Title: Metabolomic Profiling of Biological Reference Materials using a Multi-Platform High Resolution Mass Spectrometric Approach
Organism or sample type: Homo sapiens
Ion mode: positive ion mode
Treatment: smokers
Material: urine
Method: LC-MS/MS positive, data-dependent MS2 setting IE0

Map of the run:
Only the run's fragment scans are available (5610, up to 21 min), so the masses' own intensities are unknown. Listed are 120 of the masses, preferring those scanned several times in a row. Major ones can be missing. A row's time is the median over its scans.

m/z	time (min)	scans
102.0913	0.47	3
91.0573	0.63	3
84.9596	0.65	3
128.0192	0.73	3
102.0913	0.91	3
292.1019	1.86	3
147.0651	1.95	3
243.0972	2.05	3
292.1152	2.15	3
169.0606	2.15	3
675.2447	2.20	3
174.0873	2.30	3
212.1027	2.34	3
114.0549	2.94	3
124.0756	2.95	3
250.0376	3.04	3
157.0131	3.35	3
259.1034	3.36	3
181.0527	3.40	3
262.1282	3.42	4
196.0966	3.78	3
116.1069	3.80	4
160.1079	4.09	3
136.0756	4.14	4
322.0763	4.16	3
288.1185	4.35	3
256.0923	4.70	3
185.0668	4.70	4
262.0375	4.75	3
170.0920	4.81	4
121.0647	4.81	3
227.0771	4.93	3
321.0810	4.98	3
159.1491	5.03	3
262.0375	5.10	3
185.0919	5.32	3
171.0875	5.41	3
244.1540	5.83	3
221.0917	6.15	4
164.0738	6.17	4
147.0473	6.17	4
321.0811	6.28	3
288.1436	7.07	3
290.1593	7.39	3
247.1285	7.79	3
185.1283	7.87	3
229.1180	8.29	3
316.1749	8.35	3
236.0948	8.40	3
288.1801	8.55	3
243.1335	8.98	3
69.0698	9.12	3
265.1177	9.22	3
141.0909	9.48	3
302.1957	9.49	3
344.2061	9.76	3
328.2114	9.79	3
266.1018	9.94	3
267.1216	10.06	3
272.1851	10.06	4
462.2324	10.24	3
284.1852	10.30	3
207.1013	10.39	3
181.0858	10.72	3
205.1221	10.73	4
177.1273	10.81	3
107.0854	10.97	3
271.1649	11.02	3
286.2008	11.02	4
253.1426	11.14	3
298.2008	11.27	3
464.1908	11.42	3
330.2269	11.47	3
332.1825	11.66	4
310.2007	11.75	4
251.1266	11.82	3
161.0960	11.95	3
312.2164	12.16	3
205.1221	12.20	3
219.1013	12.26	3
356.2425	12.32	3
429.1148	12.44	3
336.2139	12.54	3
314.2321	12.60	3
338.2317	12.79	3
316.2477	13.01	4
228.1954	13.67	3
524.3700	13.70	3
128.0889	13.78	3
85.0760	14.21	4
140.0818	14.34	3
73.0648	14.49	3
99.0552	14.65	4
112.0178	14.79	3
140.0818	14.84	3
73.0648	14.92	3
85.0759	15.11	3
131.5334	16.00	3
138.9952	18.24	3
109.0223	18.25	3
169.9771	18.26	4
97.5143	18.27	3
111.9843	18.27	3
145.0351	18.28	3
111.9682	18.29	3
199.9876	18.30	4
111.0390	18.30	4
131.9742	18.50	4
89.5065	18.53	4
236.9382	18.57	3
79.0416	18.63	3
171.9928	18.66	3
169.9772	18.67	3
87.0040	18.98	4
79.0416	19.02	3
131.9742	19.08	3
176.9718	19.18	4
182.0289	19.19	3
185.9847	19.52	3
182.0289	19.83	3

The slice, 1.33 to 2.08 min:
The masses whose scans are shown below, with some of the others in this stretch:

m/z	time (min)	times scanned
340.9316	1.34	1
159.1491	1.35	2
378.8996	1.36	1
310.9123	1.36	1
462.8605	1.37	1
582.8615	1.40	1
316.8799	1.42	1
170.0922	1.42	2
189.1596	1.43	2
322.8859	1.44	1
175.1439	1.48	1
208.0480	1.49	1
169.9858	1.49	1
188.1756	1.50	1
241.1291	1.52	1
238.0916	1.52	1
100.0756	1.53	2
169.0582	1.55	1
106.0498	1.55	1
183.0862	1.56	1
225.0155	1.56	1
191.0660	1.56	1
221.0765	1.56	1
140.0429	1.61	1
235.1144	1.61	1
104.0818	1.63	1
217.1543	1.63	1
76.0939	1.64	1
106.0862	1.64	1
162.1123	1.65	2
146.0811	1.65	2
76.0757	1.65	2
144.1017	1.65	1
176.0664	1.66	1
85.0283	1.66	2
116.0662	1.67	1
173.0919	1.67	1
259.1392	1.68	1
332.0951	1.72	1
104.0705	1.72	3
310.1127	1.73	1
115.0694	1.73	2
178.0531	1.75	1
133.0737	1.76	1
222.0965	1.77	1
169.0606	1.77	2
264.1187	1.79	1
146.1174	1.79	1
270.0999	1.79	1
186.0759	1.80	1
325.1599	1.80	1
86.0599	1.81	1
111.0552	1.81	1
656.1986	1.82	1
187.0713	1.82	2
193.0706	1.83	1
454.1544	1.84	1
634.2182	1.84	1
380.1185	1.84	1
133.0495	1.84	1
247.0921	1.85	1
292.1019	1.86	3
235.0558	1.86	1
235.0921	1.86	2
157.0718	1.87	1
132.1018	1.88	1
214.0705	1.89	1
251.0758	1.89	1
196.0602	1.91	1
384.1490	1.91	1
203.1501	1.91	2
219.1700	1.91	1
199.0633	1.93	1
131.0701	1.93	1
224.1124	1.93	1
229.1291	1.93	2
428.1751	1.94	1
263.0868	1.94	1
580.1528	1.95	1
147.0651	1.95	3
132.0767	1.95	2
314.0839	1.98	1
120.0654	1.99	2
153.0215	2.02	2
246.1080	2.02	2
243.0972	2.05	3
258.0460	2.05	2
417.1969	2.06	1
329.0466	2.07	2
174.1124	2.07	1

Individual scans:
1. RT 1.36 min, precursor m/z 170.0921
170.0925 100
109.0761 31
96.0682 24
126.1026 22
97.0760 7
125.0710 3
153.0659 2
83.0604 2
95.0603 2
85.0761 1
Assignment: [M+H]+, C7H11N3O2, Cn1cncc1CC(N)C(=O)O, 3-methylhistidine [level 2] The spectrum does not separate it from 1-Methyl-L-histidine (Cn1cnc(CC(N)C(=O)O)c1). (Carboxylic acids and derivatives).
Assigned peaks:
- 83.0604: C4H7N2+ (C3H5NO2 lost)
- 85.0761: C4H9N2+ (C3H3NO2 lost)
- 95.0603: C5H7N2+ (C2H5NO2 lost)
- 97.0760: C5H9N2+ (C2H3NO2 lost)
- 109.0761: C6H9N2+ (CH3NO2 lost)
- 125.0710: C6H9N2O+ (CH3NO lost)
- 126.1026: C6H12N3+ (CO2 lost)
- 153.0659: C7H9N2O2+ (NH3 lost)
- 170.0925: C7H12N3O2+ precursor

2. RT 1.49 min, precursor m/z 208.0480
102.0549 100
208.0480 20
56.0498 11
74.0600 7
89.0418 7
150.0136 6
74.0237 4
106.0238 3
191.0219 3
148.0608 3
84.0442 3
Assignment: Elutes with scan 1, and the two masses fit one molecule, C7H11N3O2, as [M+H]+ there and [M+K]+ here. Tentatively 3-methylhistidine, Cn1cncc1CC(N)C(=O)O (C7H11N3O2, [M+K]+). (p = 0.55). Likely class: Carboxylic acids and derivatives. This ion alone may not settle the call.
Assigned peaks:
- 56.0498: C3H6N+ (C4H5KN2O2 lost)
- 74.0600: C3H8NO+ (C4H3KN2O lost)
- 102.0549: C4H8NO2+ (C3H3KN2 lost)
- 208.0480: C7H11KN3O2+ precursor

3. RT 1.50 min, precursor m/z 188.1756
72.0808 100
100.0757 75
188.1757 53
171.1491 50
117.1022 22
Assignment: [M+H]+ of C9H21N3O; probably N8-Acetylspermidine, CC(=O)NCCCCNCCCN or a near isomer. (p = 0.72). Likely class: Carboximidic acids and derivatives.
Assigned peaks:
- 72.0808: C4H10N+ (C5H12N2O lost)
- 100.0757: C5H10NO+ (C4H12N2 lost)
- 117.1022: C5H13N2O+ (C4H9N lost)
- 171.1491: C9H19N2O+ (NH3 lost)
- 188.1757: C9H22N3O+ precursor

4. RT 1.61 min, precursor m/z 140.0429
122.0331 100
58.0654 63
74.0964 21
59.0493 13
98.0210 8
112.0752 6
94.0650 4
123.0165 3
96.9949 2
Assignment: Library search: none. No formula scored well. Precursor loses H2O to 122.0331.

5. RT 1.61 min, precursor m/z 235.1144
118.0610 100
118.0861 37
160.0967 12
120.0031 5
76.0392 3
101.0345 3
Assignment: The ion at 118.0610 would be the monomer if this is a proton-bound dimer. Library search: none. No formula scored well. By mass alone: 160.0967 C7H14NO3+.

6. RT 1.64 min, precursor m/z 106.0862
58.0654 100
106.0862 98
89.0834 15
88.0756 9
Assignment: Likely formula C4H11NO2 ([M+H]+, ion C4H12NO2+). (p = 0.92).
Structure candidates for C4H11NO2 [M+H]+, most likely first:
- 2-hydroxy-N,N-dimethylethanamine oxide, C[N+](C)([O-])CCO 0.49
- not listed 0.51
Assigned peaks:
- 58.0654: C3H8N+ (CH4O2 lost)
- 88.0756: C4H10NO+ (H2O lost)
- 106.0862: C4H12NO2+ precursor

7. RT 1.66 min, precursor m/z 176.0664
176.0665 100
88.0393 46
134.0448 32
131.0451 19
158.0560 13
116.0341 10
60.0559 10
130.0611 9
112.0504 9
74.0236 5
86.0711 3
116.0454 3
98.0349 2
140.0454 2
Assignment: [M+H]+ of Guanidinosuccinate (C5H9N3O4); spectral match. N=C(N)NC(CC(=O)O)C(=O)O. Class: Organic acids and derivatives / Carboxylic acids and derivatives.
Assigned peaks:
- 74.0236: C2H4NO2+ (C3H6N2O2 lost)
- 86.0711: C3H8N3+ (C2H2O4 lost)
- 88.0393: C3H6NO2+ (C2H4N2O2 lost)
- 98.0349: C3H4N3O+ (C2H6O3 lost)
- 112.0504: C4H6N3O+ (CH2O2 + H2O lost)
- 116.0341: C4H6NO3+ (CH4N2O lost)
- 116.0454: C3H6N3O2+ (C2H4O2 lost)
- 130.0611: C4H8N3O2+ (CH2O2 lost)
- 131.0451: C4H7N2O3+ (CH3NO lost)
- 134.0448: C4H8NO4+ (CH2N2 lost)
- 140.0454: C5H6N3O2+ (2 H2O lost)
- 158.0560: C5H8N3O3+ (H2O lost)
- 176.0665: C5H10N3O4+ precursor

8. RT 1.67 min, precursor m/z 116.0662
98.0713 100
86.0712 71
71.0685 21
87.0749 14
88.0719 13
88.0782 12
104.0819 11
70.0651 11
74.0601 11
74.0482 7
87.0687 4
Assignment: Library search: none. No formula scored well. Precursor loses CO to 88.0719.

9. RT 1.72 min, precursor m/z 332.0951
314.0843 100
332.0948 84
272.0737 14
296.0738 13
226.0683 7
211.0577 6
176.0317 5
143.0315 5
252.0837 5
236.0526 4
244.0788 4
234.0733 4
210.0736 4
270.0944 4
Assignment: Putatively N-acetylneuraminate (C11H19NO9, [M+Na]+): CC(=O)NC1C(O)CC(O)(C(=O)O)OC1C(O)C(O)CO. Compound class: Organic oxygen compounds > Organooxygen compounds.
Assigned peaks:
- 143.0315: C4H8NaO4+ (C7H11NO5 lost)
- 210.0736: C8H13NNaO4+ (C3H6O5 lost)
- 211.0577: C8H12NaO5+ (C3H7NO4 lost)
- 226.0683: C8H13NNaO5+ (C3H6O4 lost)
- 244.0788: C8H15NNaO6+ (C3H4O3 lost)
- 252.0837: C10H15NNaO5+ (CH4O4 lost)
- 270.0944: C10H17NNaO6+ (CH2O3 lost)
- 272.0737: C9H15NNaO7+ (C2H4O2 lost)
- 314.0843: C11H17NNaO8+ (H2O lost)
- 332.0948: C11H19NNaO9+ precursor

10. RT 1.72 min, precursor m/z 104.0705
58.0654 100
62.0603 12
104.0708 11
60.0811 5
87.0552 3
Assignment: Likely formula C4H9NO2 ([M+H]+, ion C4H10NO2+). (p = 0.93). Likely class: Carboxylic acids and derivatives.
Structure candidates for C4H9NO2 [M+H]+, most likely first:
- Dimethylglycine, CN(C)CC(=O)O 0.29
- N-Ethylglycine, CCNCC(=O)O 0.09
- 3-amino-1-hydroxybutan-2-one, CC(N)C(=O)CO 0.05
- not listed 0.57
Assigned peaks:
- 58.0654: C3H8N+ (CH2O2 lost)
- 60.0811: C3H10N+ (CO2 lost)
- 62.0603: C2H8NO+ (C2H2O lost)
- 104.0708: C4H10NO2+ precursor

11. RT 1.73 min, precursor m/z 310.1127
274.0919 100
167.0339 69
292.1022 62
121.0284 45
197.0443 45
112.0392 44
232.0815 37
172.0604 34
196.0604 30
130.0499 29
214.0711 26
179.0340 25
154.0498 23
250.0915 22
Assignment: Comes out with scan 9, and the two masses fit one molecule, C11H19NO9, as [M+Na]+ there and [M+H]+ here. C11H19NO9, seen as [M+H]+. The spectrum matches N-acetylneuraminate, CC(=O)NC1C(O)CC(O)(C(=O)O)OC1C(O)C(O)CO (MSI level 2). Belongs to Organooxygen compounds.
Assigned peaks:
- 112.0392: C5H6NO2+ (C6H14O7 lost)
- 121.0284: C7H5O2+
- 130.0499: C5H8NO3+ (C6H12O6 lost)
- 154.0498: C7H8NO3+
- 167.0339: C8H7O4+
- 172.0604: C7H10NO4+ (C4H10O5 lost)
- 179.0340: C9H7O4+
- 196.0604: C9H10NO4+
- 197.0443: C9H9O5+
- 214.0711: C9H12NO5+
- 232.0815: C9H14NO6+ (C2H6O3 lost)
- 250.0915: C9H16NO7+ from *C(O)C1OC(O)(C(=O)O)CC(O)C1NC(C)=O
- 274.0919: C11H16NO7+ (2 H2O lost)
- 292.1022: C11H18NO8+ (H2O lost)

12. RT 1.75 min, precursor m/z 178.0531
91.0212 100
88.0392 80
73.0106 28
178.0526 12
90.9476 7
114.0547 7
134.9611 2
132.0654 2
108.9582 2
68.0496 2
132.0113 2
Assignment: Ion formula C6H12NO3S+; adduct and structure open. (p = 1.00). Likely class: Carboxylic acids and derivatives.
Assigned peaks:
- 73.0106: C3H5S+ (C3H7NO3 lost)
- 88.0392: C3H6NO2+ (C3H6OS lost)
- 91.0212: C3H7OS+ (C3H5NO2 lost)
- 114.0547: C5H8NO2+ (CH4OS lost)
- 178.0526: C6H12NO3S+ precursor

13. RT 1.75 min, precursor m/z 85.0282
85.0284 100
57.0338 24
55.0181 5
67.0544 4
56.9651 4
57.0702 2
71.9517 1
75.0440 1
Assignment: Ion formula C4H5O2+; adduct and structure open. (p = 0.99).
Assigned peaks:
- 55.0181: C3H3O+ (CH2O lost)
- 57.0338: C3H5O+ (CO lost)
- 85.0284: C4H5O2+ precursor

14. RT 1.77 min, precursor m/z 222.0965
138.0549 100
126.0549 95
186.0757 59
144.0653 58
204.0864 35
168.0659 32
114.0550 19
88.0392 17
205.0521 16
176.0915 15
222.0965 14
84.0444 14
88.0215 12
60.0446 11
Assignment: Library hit: N-acetylglucosamine; C8H15NO6; [M+H]+; C1(O)C(CO)OC(O)C(NC(C)=O)C1O. Ambiguous: N-Acetyl-D-Mannosamine (CC(=O)NC(C=O)C(O)C(O)C(O)CO) fits too. (Organooxygen compounds).
Assigned peaks:
- 60.0446: C2H6NO+ (C6H10O5 lost)
- 84.0444: C4H6NO+ (C4H10O5 lost)
- 114.0550: C5H8NO2+ (C3H8O4 lost)
- 126.0549: C6H8NO2+
- 138.0549: C7H8NO2+
- 144.0653: C6H10NO3+ (C2H6O3 lost)
- 168.0659: C8H10NO3+ (3 H2O lost)
- 186.0757: C8H12NO4+ (2 H2O lost)
- 204.0864: C8H14NO5+ (H2O lost)
- 222.0965: C8H16NO6+ precursor

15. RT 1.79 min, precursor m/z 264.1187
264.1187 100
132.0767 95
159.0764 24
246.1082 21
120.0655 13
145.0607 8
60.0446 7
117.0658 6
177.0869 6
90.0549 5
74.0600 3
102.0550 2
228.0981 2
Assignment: Likely formula C9H17N3O6 ([M+H]+, ion C9H18N3O6+). (p = 0.99). Likely class: Carboxylic acids and derivatives.
Structure candidates for C9H17N3O6 [M+H]+, most likely first:
- Creatine riboside, CN(CC(=O)O)C(N)=NC1OC(CO)C(O)C1O 0.35
- not listed 0.65
Assigned peaks:
- 60.0446: C2H6NO+
- 90.0549: C3H8NO2+ (C6H10N2O4 lost)
- 117.0658: C4H9N2O2+ (C5H9NO4 lost)
- 120.0655: C4H10NO3+ (C5H8N2O3 lost)
- 132.0767: C4H10N3O2+ (C5H8O4 lost)
- 145.0607: C5H9N2O3+ (C4H9NO3 lost)
- 159.0764: C6H11N2O3+ (C3H7NO3 lost)
- 177.0869: C6H13N2O4+ (C3H5NO2 lost)
- 246.1082: C9H16N3O5+ (H2O lost)
- 264.1187: C9H18N3O6+ precursor

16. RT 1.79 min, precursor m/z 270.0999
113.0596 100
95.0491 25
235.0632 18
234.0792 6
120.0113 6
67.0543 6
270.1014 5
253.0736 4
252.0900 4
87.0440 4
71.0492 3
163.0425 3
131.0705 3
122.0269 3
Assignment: Ion formula C9H20NO6S+; adduct and structure open. (p = 0.99). Likely class: Carboxylic acids and derivatives.
Assigned peaks:
- 67.0543: C5H7+
- 87.0440: C4H7O2+ (C5H13NO4S lost)
- 95.0491: C6H7O+
- 113.0596: C6H9O2+
- 120.0113: C3H6NO2S+ (C6H14O4 lost)
- 234.0792: C9H16NO4S+ (2 H2O lost)
- 235.0632: C9H15O5S+ (H2O + NH3 lost)
- 252.0900: C9H18NO5S+ (H2O lost)
- 253.0736: C9H17O6S+ (NH3 lost)
- 270.1014: C9H20NO6S+ precursor

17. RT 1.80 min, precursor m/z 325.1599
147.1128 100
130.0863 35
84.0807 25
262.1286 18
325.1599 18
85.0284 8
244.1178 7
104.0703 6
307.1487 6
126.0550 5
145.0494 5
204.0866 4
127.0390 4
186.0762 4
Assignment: Likely formula C12H24N2O8 ([M+H]+, ion C12H25N2O8+). (p = 0.96). Likely class: Carboxylic acids and derivatives.
Structure candidates for C12H24N2O8 [M+H]+, most likely first:
- NC(CCCCNC(=O)C(O)C(O)C(O)C(O)CO)C(=O)O 0.36
- NCCCCC(NC(=O)C(O)C(O)C(O)C(O)CO)C(=O)O 0.11
- NCCCCC(N)C(=O)OCC(O)C(O)C(O)C(O)C(=O)O 0.07
- NCCCCC(NC1(O)OC(CO)C(O)C(O)C1O)C(=O)O 0.07
- NCCCCC(N)(C(=O)O)C1(O)OC(CO)C(O)C(O)C1O 0.04
- not listed 0.35
Assigned peaks:
- 84.0807: C5H10N+
- 85.0284: C4H5O2+
- 104.0703: C4H10NO2+
- 126.0550: C6H8NO2+
- 130.0863: C6H12NO2+ (C6H13NO6 lost)
- 145.0494: C6H9O4+ (C6H16N2O4 lost)
- 147.1128: C6H15N2O2+ (C6H10O6 lost)
- 244.1178: C11H18NO5+
- 262.1286: C11H20NO6+ (CH5NO2 lost)
- 325.1599: C12H25N2O8+ precursor

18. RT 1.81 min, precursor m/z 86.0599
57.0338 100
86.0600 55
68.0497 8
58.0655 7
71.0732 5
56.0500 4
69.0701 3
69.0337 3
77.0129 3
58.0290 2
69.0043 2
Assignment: Ion formula C4H8NO+; adduct and structure open. (p = 1.00).
Assigned peaks:
- 57.0338: C3H5O+ (CH3N lost)
- 58.0655: C3H8N+ (CO lost)
- 68.0497: C4H6N+ (H2O lost)
- 86.0600: C4H8NO+ precursor

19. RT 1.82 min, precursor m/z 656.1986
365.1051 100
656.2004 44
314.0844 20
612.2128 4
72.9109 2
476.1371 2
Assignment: Neutral formula C23H39NO19 ([M+Na]+); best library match Glycan 3'-Sialyllactose, SMILES CC(=O)NC1C(O)CC(OC2C(O)C(CO)OC(OC3C(CO)OC(O)C(O)C3O)C2O)(C(=O)O)OC1C(O)C(O)CO. Alternative with the same formula: Glycan 6'-Sialyllactose (CC(=O)NC1C(O)CC(OCC2OC(OC3C(CO)OC(O)C(O)C3O)C(O)C(O)C2O)(C(=O)O)OC1C(O)C(O)CO). Compound class: Organic oxygen compounds > Organooxygen compounds.
Assigned peaks:
- 314.0844: C11H17NNaO8+
- 365.1051: C12H22NaO11+
- 476.1371: C17H27NNaO13+ (C6H12O6 lost)
- 612.2128: C22H39NNaO17+ (CO2 lost)
- 656.2004: C23H39NNaO19+ precursor

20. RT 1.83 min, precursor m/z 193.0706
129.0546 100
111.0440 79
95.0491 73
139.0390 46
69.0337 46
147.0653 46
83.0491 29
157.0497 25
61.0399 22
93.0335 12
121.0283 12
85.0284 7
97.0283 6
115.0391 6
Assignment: [M+H]+ of Quinic acid (C7H12O6); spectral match. O=C(O)C1(O)CC(O)C(O)C(O)C1. Class: Organooxygen compounds.
Assigned peaks:
- 69.0337: C4H5O+ (C3H8O5 lost)
- 83.0491: C5H7O+ (C2H6O5 lost)
- 85.0284: C4H5O2+ (C3H8O4 lost)
- 93.0335: C6H5O+
- 95.0491: C6H7O+
- 97.0283: C5H5O2+
- 111.0440: C6H7O2+
- 115.0391: C5H7O3+ (C2H6O3 lost)
- 121.0283: C7H5O2+
- 129.0546: C6H9O3+ (CH2O2 + H2O lost)
- 139.0390: C7H7O3+ (3 H2O lost)
- 147.0653: C6H11O4+ (CH2O2 lost)
- 157.0497: C7H9O4+ (2 H2O lost)

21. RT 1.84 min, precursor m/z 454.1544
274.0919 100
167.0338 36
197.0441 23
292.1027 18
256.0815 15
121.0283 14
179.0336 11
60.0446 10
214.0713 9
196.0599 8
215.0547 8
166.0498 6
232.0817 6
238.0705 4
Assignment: Ion formula C17H28NO13+; adduct and structure open. (p = 0.92). Likely class: Organooxygen compounds.
Assigned peaks:
- 60.0446: C2H6NO+
- 121.0283: C7H5O2+
- 166.0498: C8H8NO3+
- 167.0338: C8H7O4+
- 179.0336: C9H7O4+
- 196.0599: C9H10NO4+
- 197.0441: C9H9O5+
- 214.0713: C9H12NO5+
- 215.0547: C9H11O6+
- 232.0817: C9H14NO6+
- 238.0705: C11H12NO5+
- 256.0815: C11H14NO6+ (C6H14O7 lost)
- 274.0919: C11H16NO7+ (C6H12O6 lost)
- 292.1027: C11H18NO8+ (C6H10O5 lost)

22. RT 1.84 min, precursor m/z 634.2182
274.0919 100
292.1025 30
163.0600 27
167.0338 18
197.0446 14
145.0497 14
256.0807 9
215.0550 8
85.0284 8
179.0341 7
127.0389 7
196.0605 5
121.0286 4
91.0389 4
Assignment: Elutes with scan 19, and together they fit one molecule, C23H39NO19, as [M+Na]+ there and [M+H]+ here. [M+H]+ of C23H39NO19: Glycan 3'-Sialyllactose, CC(=O)NC1C(O)CC(OC2C(O)C(CO)OC(OC3C(CO)OC(O)C(O)C3O)C2O)(C(=O)O)OC1C(O)C(O)CO, or an isomer much like it. (p = 0.99).
Structure candidates for C23H39NO19 [M+H]+, most likely first:
- Glycan 3'-Sialyllactose, CC(=O)NC1C(O)CC(OC2C(O)C(CO)OC(OC3C(CO)OC(O)C(O)C3O)C2O)(C(=O)O)OC1C(O)C(O)CO 0.14
- 3'-Sialyllactose, CC(=O)NC1C(O)CC(OC2C(O)C(CO)OC(OC(C(O)CO)C(O)C(O)C=O)C2O)(C(=O)O)OC1C(O)C(O)CO 0.07
- Glycan 6'-Sialyllactose, CC(=O)NC1C(O)CC(OCC2OC(OC3C(CO)OC(O)C(O)C3O)C(O)C(O)C2O)(C(=O)O)OC1C(O)C(O)CO 0.06
- CC(=O)NC1C(O)CC(OC2C(O)C(CO)OC(OC3C(O)C(O)OC(CO)C3O)C2O)(C(=O)O)OC1C(O)C(O)CO 0.03
- CC(=O)NC1C(O)CC(OCC2OC(OC(C(O)CO)C(O)C(O)C=O)C(O)C(O)C2O)(C(=O)O)OC1C(O)C(O)CO 0.03
- not listed 0.67
Assigned peaks:
- 85.0284: C4H5O2+
- 91.0389: C3H7O3+
- 121.0286: C7H5O2+
- 127.0389: C6H7O3+
- 145.0497: C6H9O4+
- 163.0600: C6H11O5+
- 167.0338: C8H7O4+
- 179.0341: C9H7O4+
- 196.0605: C9H10NO4+
- 197.0446: C9H9O5+
- 215.0550: C9H11O6+
- 256.0807: C11H14NO6+
- 274.0919: C11H16NO7+
- 292.1025: C11H18NO8+

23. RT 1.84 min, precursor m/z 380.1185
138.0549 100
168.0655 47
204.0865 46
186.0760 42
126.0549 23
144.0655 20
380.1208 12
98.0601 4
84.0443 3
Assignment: Ion formula C14H22NO11+; adduct and structure open. (p = 0.99). Likely class: Organooxygen compounds.
Assigned peaks:
- 126.0549: C6H8NO2+
- 138.0549: C7H8NO2+
- 144.0655: C6H10NO3+
- 168.0655: C8H10NO3+
- 186.0760: C8H12NO4+ (C6H10O7 lost)
- 204.0865: C8H14NO5+ (C6H8O6 lost)
- 380.1208: C14H22NO11+ precursor

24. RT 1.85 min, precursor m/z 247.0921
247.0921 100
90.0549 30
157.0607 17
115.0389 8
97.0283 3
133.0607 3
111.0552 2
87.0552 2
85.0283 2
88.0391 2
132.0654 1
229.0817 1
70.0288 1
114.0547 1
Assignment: Ion formula C9H15N2O6+; adduct and structure open. (p = 1.00).
Structure candidates, most likely first:
- 5,6-Dihydrouridine, O=C1CCN(C2OC(CO)C(O)C2O)C(=O)N1 as [M+H]+ 0.14
- CC(NC(=O)NC1OC(CO)C(O)C1O)C(=O)O as [M+H-H2O]+ 0.11
- not listed 0.75
Assigned peaks:
- 85.0283: C4H5O2+ (C5H10N2O4 lost)
- 87.0552: C3H7N2O+ (C6H8O5 lost)
- 88.0391: C3H6NO2+ (C6H9NO4 lost)
- 90.0549: C3H8NO2+ (C6H7NO4 lost)
- 97.0283: C5H5O2+ (C4H10N2O4 lost)
- 111.0552: C5H7N2O+ (C4H8O5 lost)
- 115.0389: C5H7O3+ (C4H8N2O3 lost)
- 132.0654: C5H10NO3+ (C4H5NO3 lost)
- 133.0607: C4H9N2O3+ (C5H6O3 lost)
- 157.0607: C6H9N2O3+ (C3H6O3 lost)
- 229.0817: C9H13N2O5+ (H2O lost)
- 247.0921: C9H15N2O6+ precursor

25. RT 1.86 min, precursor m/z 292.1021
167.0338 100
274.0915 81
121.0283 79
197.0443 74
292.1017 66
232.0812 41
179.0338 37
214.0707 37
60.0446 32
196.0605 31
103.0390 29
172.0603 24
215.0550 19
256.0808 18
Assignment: Ion formula C11H18NO8+; adduct and structure open. (p = 1.00). Likely class: Organooxygen compounds.
Assigned peaks:
- 60.0446: C2H6NO+
- 103.0390: C4H7O3+ (C7H11NO5 lost)
- 121.0283: C7H5O2+
- 167.0338: C8H7O4+
- 172.0603: C7H10NO4+ (C4H8O4 lost)
- 179.0338: C9H7O4+
- 196.0605: C9H10NO4+
- 197.0443: C9H9O5+
- 214.0707: C9H12NO5+ (C2H6O3 lost)
- 215.0550: C9H11O6+ (C2H7NO2 lost)
- 232.0812: C9H14NO6+ (C2H4O2 lost)
- 256.0808: C11H14NO6+ (2 H2O lost)
- 274.0915: C11H16NO7+ (H2O lost)
- 292.1017: C11H18NO8+ precursor

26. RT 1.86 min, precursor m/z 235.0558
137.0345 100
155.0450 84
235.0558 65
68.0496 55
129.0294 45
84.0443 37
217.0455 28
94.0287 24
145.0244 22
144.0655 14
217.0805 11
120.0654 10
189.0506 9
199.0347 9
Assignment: Likely formula C7H10N2O7 ([M+H]+, ion C7H11N2O7+). (p = 0.96).
Assigned peaks:
- 68.0496: C4H6N+ (C3H5NO7 lost)
- 84.0443: C4H6NO+ (C3H5NO6 lost)
- 94.0287: C5H4NO+ (C2H7NO6 lost)
- 120.0654: C4H10NO3+ (C3HNO4 lost)
- 129.0294: C4H5N2O3+ (C3H6O4 lost)
- 137.0345: C6H5N2O2+
- 144.0655: C6H10NO3+ (CHNO4 lost)
- 145.0244: C4H5N2O4+ (C3H6O3 lost)
- 155.0450: C6H7N2O3+ (CH4O4 lost)
- 189.0506: C6H9N2O5+ (CH2O2 lost)
- 199.0347: C7H7N2O5+ (2 H2O lost)
- 217.0455: C7H9N2O6+ (H2O lost)
- 235.0558: C7H11N2O7+ precursor

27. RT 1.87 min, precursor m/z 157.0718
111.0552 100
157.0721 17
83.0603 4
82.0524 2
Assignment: Best ion formula, uncertain: C5H9N4O2+. This ion alone may not settle the call.

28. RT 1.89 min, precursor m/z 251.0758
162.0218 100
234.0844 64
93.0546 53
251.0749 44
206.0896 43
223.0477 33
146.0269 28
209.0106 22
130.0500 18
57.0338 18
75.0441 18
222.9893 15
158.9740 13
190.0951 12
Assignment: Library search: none. No formula scored well. Precursor loses C6H8O6 to 75.0441. By mass alone: 130.0500 C5H8NO3+, 93.0546 C3H9O3+, 75.0441 C3H7O2+, 57.0338 C3H5O+.

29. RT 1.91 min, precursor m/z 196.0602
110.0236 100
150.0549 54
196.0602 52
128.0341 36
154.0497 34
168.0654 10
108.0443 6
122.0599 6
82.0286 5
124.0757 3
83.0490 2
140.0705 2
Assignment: Ion formula C9H10NO4+; adduct and structure open. Possibly formed in the source. (p = 1.00).
Assigned peaks:
- 82.0286: C4H4NO+ (C5H6O3 lost)
- 108.0443: C6H6NO+ (C3H4O3 lost)
- 110.0236: C5H4NO2+ (C4H6O2 lost)
- 122.0599: C7H8NO+ (C2H2O3 lost)
- 128.0341: C5H6NO3+ (C4H4O lost)
- 150.0549: C8H8NO2+ (CH2O2 lost)
- 154.0497: C7H8NO3+ (C2H2O lost)
- 168.0654: C8H10NO3+ (CO lost)
- 196.0602: C9H10NO4+ precursor

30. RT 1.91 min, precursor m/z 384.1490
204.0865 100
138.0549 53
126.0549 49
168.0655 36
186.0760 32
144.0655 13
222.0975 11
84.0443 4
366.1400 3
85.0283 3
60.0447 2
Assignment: [M+H]+ of C14H25NO11: Gal.beta.1-4GlcNAc, CC(=O)NC1C(O)OC(CO)C(OC2OC(CO)C(O)C(O)C2O)C1O, or an isomer much like it. (p = 1.00). Likely class: Organooxygen compounds.
Structure candidates for C14H25NO11 [M+H]+, most likely first:
- Gal.beta.1-4GlcNAc, CC(=O)NC1C(O)OC(CO)C(OC2OC(CO)C(O)C(O)C2O)C1O 0.28
- Glycan Lacto-N-biose, CC(=O)NC1C(O)OC(CO)C(O)C1OC1OC(CO)C(O)C(O)C1O 0.14
- beta-Galp-(1->6)-GlcNAcp, CC(=O)NC1C(O)OC(COC2OC(CO)C(O)C(O)C2O)C(O)C1O 0.07
- beta-GalpNAc-(1->2)-Galp, CC(=O)NC1C(OC2C(O)OC(CO)C(O)C2O)OC(CO)C(O)C1O 0.03
- not listed 0.48
Assigned peaks:
- 84.0443: C4H6NO+
- 126.0549: C6H8NO2+
- 138.0549: C7H8NO2+
- 144.0655: C6H10NO3+
- 168.0655: C8H10NO3+
- 186.0760: C8H12NO4+ (C6H14O7 lost)
- 204.0865: C8H14NO5+ (C6H12O6 lost)
- 222.0975: C8H16NO6+ (C6H10O5 lost)

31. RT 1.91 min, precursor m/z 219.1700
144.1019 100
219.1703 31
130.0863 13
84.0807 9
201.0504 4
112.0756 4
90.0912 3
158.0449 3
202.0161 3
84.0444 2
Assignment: Ion formula C10H23N2O3+; adduct and structure open. (p = 0.99).
Assigned peaks:
- 84.0807: C5H10N+ (C5H13NO3 lost)
- 130.0863: C6H12NO2+ (C4H11NO lost)
- 144.1019: C7H14NO2+ (C3H9NO lost)
- 219.1703: C10H23N2O3+ precursor

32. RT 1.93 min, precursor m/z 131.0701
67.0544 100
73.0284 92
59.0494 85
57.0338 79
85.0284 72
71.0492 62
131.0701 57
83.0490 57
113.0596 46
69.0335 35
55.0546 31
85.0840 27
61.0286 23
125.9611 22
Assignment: Ion formula C6H11O3+; adduct and structure open. (p = 1.00).
Assigned peaks:
- 55.0546: C4H7+ (C2H4O3 lost)
- 57.0338: C3H5O+ (C3H6O2 lost)
- 59.0494: C3H7O+ (C3H4O2 lost)
- 61.0286: C2H5O2+ (C4H6O lost)
- 67.0544: C5H7+ (CH2O2 + H2O lost)
- 69.0335: C4H5O+ (C2H6O2 lost)
- 71.0492: C4H7O+ (C2H4O2 lost)
- 73.0284: C3H5O2+ (C3H6O lost)
- 83.0490: C5H7O+ (CH4O2 lost)
- 85.0284: C4H5O2+ (C2H6O lost)
- 113.0596: C6H9O2+ (H2O lost)
- 131.0701: C6H11O3+ precursor

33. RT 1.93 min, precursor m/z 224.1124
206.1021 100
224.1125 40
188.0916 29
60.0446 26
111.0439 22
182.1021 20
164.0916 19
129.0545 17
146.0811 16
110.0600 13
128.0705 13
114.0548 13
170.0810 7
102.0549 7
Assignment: Likely formula C8H17NO6 ([M+H]+, ion C8H18NO6+). (p = 1.00). Likely class: Organooxygen compounds.
Structure candidates for C8H17NO6 [M+H]+, most likely first:
- N-(1,3,4,5,6-pentahydroxyhexan-2-yl)acetamide, CC(=O)NC(CO)C(O)C(O)C(O)CO 0.45
- N-[(2S,3R,4R,5R)-2,3,4,5,6-pentahydroxyhexyl]acetamide, CC(=O)NCC(O)C(O)C(O)C(O)CO 0.10
- CC(=O)NC(CO)C(O)C(CO)OCO 0.04
- not listed 0.41
Assigned peaks:
- 60.0446: C2H6NO+ (C6H12O5 lost)
- 102.0549: C4H8NO2+ (C4H10O4 lost)
- 110.0600: C6H8NO+
- 111.0439: C6H7O2+
- 114.0548: C5H8NO2+
- 128.0705: C6H10NO2+
- 129.0545: C6H9O3+
- 146.0811: C6H12NO3+ (C2H6O3 lost)
- 164.0916: C6H14NO4+ (C2H4O2 lost)
- 170.0810: C8H12NO3+ (3 H2O lost)
- 182.1021: C6H16NO5+ (C2H2O lost)
- 188.0916: C8H14NO4+ (2 H2O lost)
- 206.1021: C8H16NO5+ (H2O lost)
- 224.1125: C8H18NO6+ precursor

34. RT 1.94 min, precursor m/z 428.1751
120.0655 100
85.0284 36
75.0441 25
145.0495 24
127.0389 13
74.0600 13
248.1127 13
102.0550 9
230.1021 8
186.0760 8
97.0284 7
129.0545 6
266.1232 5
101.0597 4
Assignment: Ion formula C16H30NO12+; adduct and structure open. (p = 0.99). Likely class: Organooxygen compounds.
Assigned peaks:
- 74.0600: C3H8NO+
- 75.0441: C3H7O2+
- 85.0284: C4H5O2+
- 97.0284: C5H5O2+
- 102.0550: C4H8NO2+
- 120.0655: C4H10NO3+
- 127.0389: C6H7O3+
- 129.0545: C6H9O3+
- 145.0495: C6H9O4+
- 186.0760: C8H12NO4+
- 230.1021: C10H16NO5+ (C6H14O7 lost)
- 248.1127: C10H18NO6+ (C6H12O6 lost)
- 266.1232: C10H20NO7+ (C6H10O5 lost)

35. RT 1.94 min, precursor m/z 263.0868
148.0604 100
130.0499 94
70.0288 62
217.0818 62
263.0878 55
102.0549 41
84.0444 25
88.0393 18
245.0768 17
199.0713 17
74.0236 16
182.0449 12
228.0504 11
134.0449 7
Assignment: Likely formula C9H14N2O7 ([M+H]+, ion C9H15N2O7+). (p = 1.00).
Structure candidates for C9H14N2O7 [M+H]+, most likely first:
- beta-Asp-Glu, NC(CC(=O)NC(CCC(=O)O)C(=O)O)C(=O)O 0.28
- Asp-Glu, NC(CC(=O)O)C(=O)NC(CCC(=O)O)C(=O)O 0.04
- not listed 0.68
Assigned peaks:
- 70.0288: C3H4NO+ (C6H11NO6 lost)
- 74.0236: C2H4NO2+ (C7H11NO5 lost)
- 84.0444: C4H6NO+ (C5H9NO6 lost)
- 88.0393: C3H6NO2+ (C6H9NO5 lost)
- 102.0549: C4H8NO2+ (C5H7NO5 lost)
- 130.0499: C5H8NO3+ (C4H7NO4 lost)
- 134.0449: C4H8NO4+ (C5H7NO3 lost)
- 148.0604: C5H10NO4+ (C4H5NO3 lost)
- 182.0449: C8H8NO4+
- 199.0713: C8H11N2O4+ (CH2O2 + H2O lost)
- 217.0818: C8H13N2O5+ (CH2O2 lost)
- 228.0504: C9H10NO6+ (H2O + NH3 lost)
- 245.0768: C9H13N2O6+ (H2O lost)
- 263.0878: C9H15N2O7+ precursor

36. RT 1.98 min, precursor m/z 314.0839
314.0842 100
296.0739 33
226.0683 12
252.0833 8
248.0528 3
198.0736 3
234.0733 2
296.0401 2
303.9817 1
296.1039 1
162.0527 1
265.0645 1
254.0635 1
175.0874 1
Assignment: Ion formula C11H17NNaO8+; adduct and structure open. (p = 0.98).
Assigned peaks:
- 198.0736: C7H13NNaO4+ (C4H4O4 lost)
- 226.0683: C8H13NNaO5+ (C3H4O3 lost)
- 234.0733: C10H13NNaO4+ (CH4O4 lost)
- 252.0833: C10H15NNaO5+ (CH2O3 lost)
- 296.0739: C11H15NNaO7+ (H2O lost)
- 314.0842: C11H17NNaO8+ precursor

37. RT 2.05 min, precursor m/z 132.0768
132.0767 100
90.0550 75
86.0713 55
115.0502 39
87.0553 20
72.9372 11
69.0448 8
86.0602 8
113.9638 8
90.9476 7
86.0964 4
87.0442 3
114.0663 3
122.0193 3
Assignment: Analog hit: Glycocyamine | N=C(N)NCC(=O)O | [M+H]+ | delta +14.0157 | +CH2. So [M+H]+ of C4H9N3O2. Probably one more CH2 (methylated form or homolog); the site is not known. Treat the relationship as a lead only.
Assigned peaks:
- 69.0448: C3H5N2+ (CH5NO2 lost)
- 86.0713: C3H8N3+ (CH2O2 lost)
- 87.0553: C3H7N2O+ (CH3NO lost)
- 90.0550: C3H8NO2+ (CH2N2 lost)
- 114.0663: C4H8N3O+ (H2O lost)
- 115.0502: C4H7N2O2+ (NH3 lost)
- 132.0767: C4H10N3O2+ precursor

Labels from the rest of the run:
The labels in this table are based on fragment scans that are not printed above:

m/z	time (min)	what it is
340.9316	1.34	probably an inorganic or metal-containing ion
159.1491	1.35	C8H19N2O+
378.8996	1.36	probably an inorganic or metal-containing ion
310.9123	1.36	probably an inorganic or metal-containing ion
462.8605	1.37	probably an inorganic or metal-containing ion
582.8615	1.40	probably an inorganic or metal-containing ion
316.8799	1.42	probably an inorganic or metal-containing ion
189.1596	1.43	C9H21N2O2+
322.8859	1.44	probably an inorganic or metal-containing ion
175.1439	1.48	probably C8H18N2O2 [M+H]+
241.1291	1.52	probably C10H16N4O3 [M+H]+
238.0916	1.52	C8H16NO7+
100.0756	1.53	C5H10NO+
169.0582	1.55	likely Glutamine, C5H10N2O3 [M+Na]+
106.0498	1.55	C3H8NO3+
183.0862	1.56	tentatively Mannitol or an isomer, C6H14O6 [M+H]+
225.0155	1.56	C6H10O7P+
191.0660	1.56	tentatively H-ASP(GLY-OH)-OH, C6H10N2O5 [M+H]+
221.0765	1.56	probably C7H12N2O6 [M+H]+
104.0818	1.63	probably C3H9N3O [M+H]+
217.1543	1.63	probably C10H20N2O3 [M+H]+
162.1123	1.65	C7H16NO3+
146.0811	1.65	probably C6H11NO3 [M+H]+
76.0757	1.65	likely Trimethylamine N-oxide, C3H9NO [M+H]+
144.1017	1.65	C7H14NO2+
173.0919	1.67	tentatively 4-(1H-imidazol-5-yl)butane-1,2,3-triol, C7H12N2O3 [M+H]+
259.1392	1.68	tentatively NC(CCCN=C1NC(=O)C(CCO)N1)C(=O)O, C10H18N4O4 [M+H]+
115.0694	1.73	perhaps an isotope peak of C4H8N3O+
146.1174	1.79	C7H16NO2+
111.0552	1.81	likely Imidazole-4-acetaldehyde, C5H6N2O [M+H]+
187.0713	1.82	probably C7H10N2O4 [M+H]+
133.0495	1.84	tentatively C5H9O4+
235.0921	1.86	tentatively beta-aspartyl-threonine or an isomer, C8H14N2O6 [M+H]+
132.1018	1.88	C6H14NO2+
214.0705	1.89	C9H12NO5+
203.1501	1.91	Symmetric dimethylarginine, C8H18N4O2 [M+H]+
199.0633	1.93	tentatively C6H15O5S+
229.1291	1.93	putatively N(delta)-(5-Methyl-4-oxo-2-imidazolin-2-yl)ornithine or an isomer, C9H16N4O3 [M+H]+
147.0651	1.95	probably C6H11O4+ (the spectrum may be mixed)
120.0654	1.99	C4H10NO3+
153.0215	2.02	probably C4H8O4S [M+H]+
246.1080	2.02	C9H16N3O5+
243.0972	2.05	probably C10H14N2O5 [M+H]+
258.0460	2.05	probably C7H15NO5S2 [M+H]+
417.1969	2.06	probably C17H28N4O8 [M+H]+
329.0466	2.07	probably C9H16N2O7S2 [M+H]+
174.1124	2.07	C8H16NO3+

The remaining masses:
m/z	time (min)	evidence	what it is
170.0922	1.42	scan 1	putatively 3-methylhistidine or an isomer, C7H11N3O2 [M+H]+
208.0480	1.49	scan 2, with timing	probably [M+K]+ of the molecule that gives 170.0922 (putatively 3-methylhistidine or an isomer)
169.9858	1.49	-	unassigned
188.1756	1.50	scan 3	likely N8-Acetylspermidine or an isomer, C9H21N3O [M+H]+
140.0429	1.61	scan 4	unassigned
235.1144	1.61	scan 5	unassigned
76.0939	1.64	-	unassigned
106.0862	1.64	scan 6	probably C4H11NO2 [M+H]+
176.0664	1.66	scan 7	putatively Guanidinosuccinate, C5H9N3O4 [M+H]+
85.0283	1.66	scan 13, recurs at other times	C4H5O2+ (perhaps background, or a peak's tail)
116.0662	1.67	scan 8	unassigned
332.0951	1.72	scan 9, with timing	probably [M+Na]+ of the molecule that gives 310.1127 (putatively N-acetylneuraminate)
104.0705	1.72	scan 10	probably C4H9NO2 [M+H]+
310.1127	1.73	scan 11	putatively N-acetylneuraminate, C11H19NO9 [M+H]+
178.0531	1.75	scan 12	C6H12NO3S+
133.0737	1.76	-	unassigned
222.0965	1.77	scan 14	putatively N-acetylglucosamine or an isomer, C8H15NO6 [M+H]+
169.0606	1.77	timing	probably [M+H-H2O]+ of the molecule that gives 187.0713 (C7H10N2O4)
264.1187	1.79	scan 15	probably C9H17N3O6 [M+H]+
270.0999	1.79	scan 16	C9H20NO6S+
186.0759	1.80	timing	probably [M+H-2H2O]+ of the molecule that gives 222.0965 (putatively N-acetylglucosamine or an isomer)
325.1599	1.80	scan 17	probably C12H24N2O8 [M+H]+
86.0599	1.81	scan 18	C4H8NO+
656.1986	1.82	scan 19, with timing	probably [M+Na]+ of the molecule that gives 634.2182 (Glycan 3'-Sialyllactose or an isomer)
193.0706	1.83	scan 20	putatively Quinic acid, C7H12O6 [M+H]+
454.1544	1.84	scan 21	C17H28NO13+
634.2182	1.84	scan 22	Glycan 3'-Sialyllactose or an isomer, C23H39NO19 [M+H]+
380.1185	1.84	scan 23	C14H22NO11+
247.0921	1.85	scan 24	C9H15N2O6+
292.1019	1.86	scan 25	C11H18NO8+
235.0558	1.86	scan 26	probably C7H10N2O7 [M+H]+
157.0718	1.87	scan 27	tentatively C5H9N4O2+
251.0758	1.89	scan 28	unassigned
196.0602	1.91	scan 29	C9H10NO4+
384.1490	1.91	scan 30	Gal.beta.1-4GlcNAc or an isomer, C14H25NO11 [M+H]+
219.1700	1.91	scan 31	C10H23N2O3+
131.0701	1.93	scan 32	C6H11O3+
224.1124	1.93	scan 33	probably C8H17NO6 [M+H]+
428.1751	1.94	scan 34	C16H30NO12+
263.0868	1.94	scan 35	probably C9H14N2O7 [M+H]+
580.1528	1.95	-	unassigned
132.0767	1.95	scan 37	probably C4H9N3O2 [M+H]+
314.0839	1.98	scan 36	C11H17NNaO8+

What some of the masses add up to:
- At 1.42 min, 2 masses probably come from one molecule, putatively 3-methylhistidine or an isomer (C7H11N3O2): 170.0922 [M+H]+ and 208.0480 [M+K]+.
- At 1.73 min, 2 masses probably come from one molecule, putatively N-acetylneuraminate (C11H19NO9): 310.1127 [M+H]+ and 332.0951 [M+Na]+.
- At 1.77 min, 2 masses probably come from one molecule, putatively N-acetylglucosamine or an isomer (C8H15NO6): 222.0965 [M+H]+ and 186.0759 [M+H-2H2O]+.
- At 1.82 min, 2 masses probably come from one molecule, C7H10N2O4: 187.0713 [M+H]+ and 169.0606 [M+H-H2O]+.
- At 1.84 min, 2 masses probably come from one molecule, Glycan 3'-Sialyllactose or an isomer (C23H39NO19): 634.2182 [M+H]+ and 656.1986 [M+Na]+.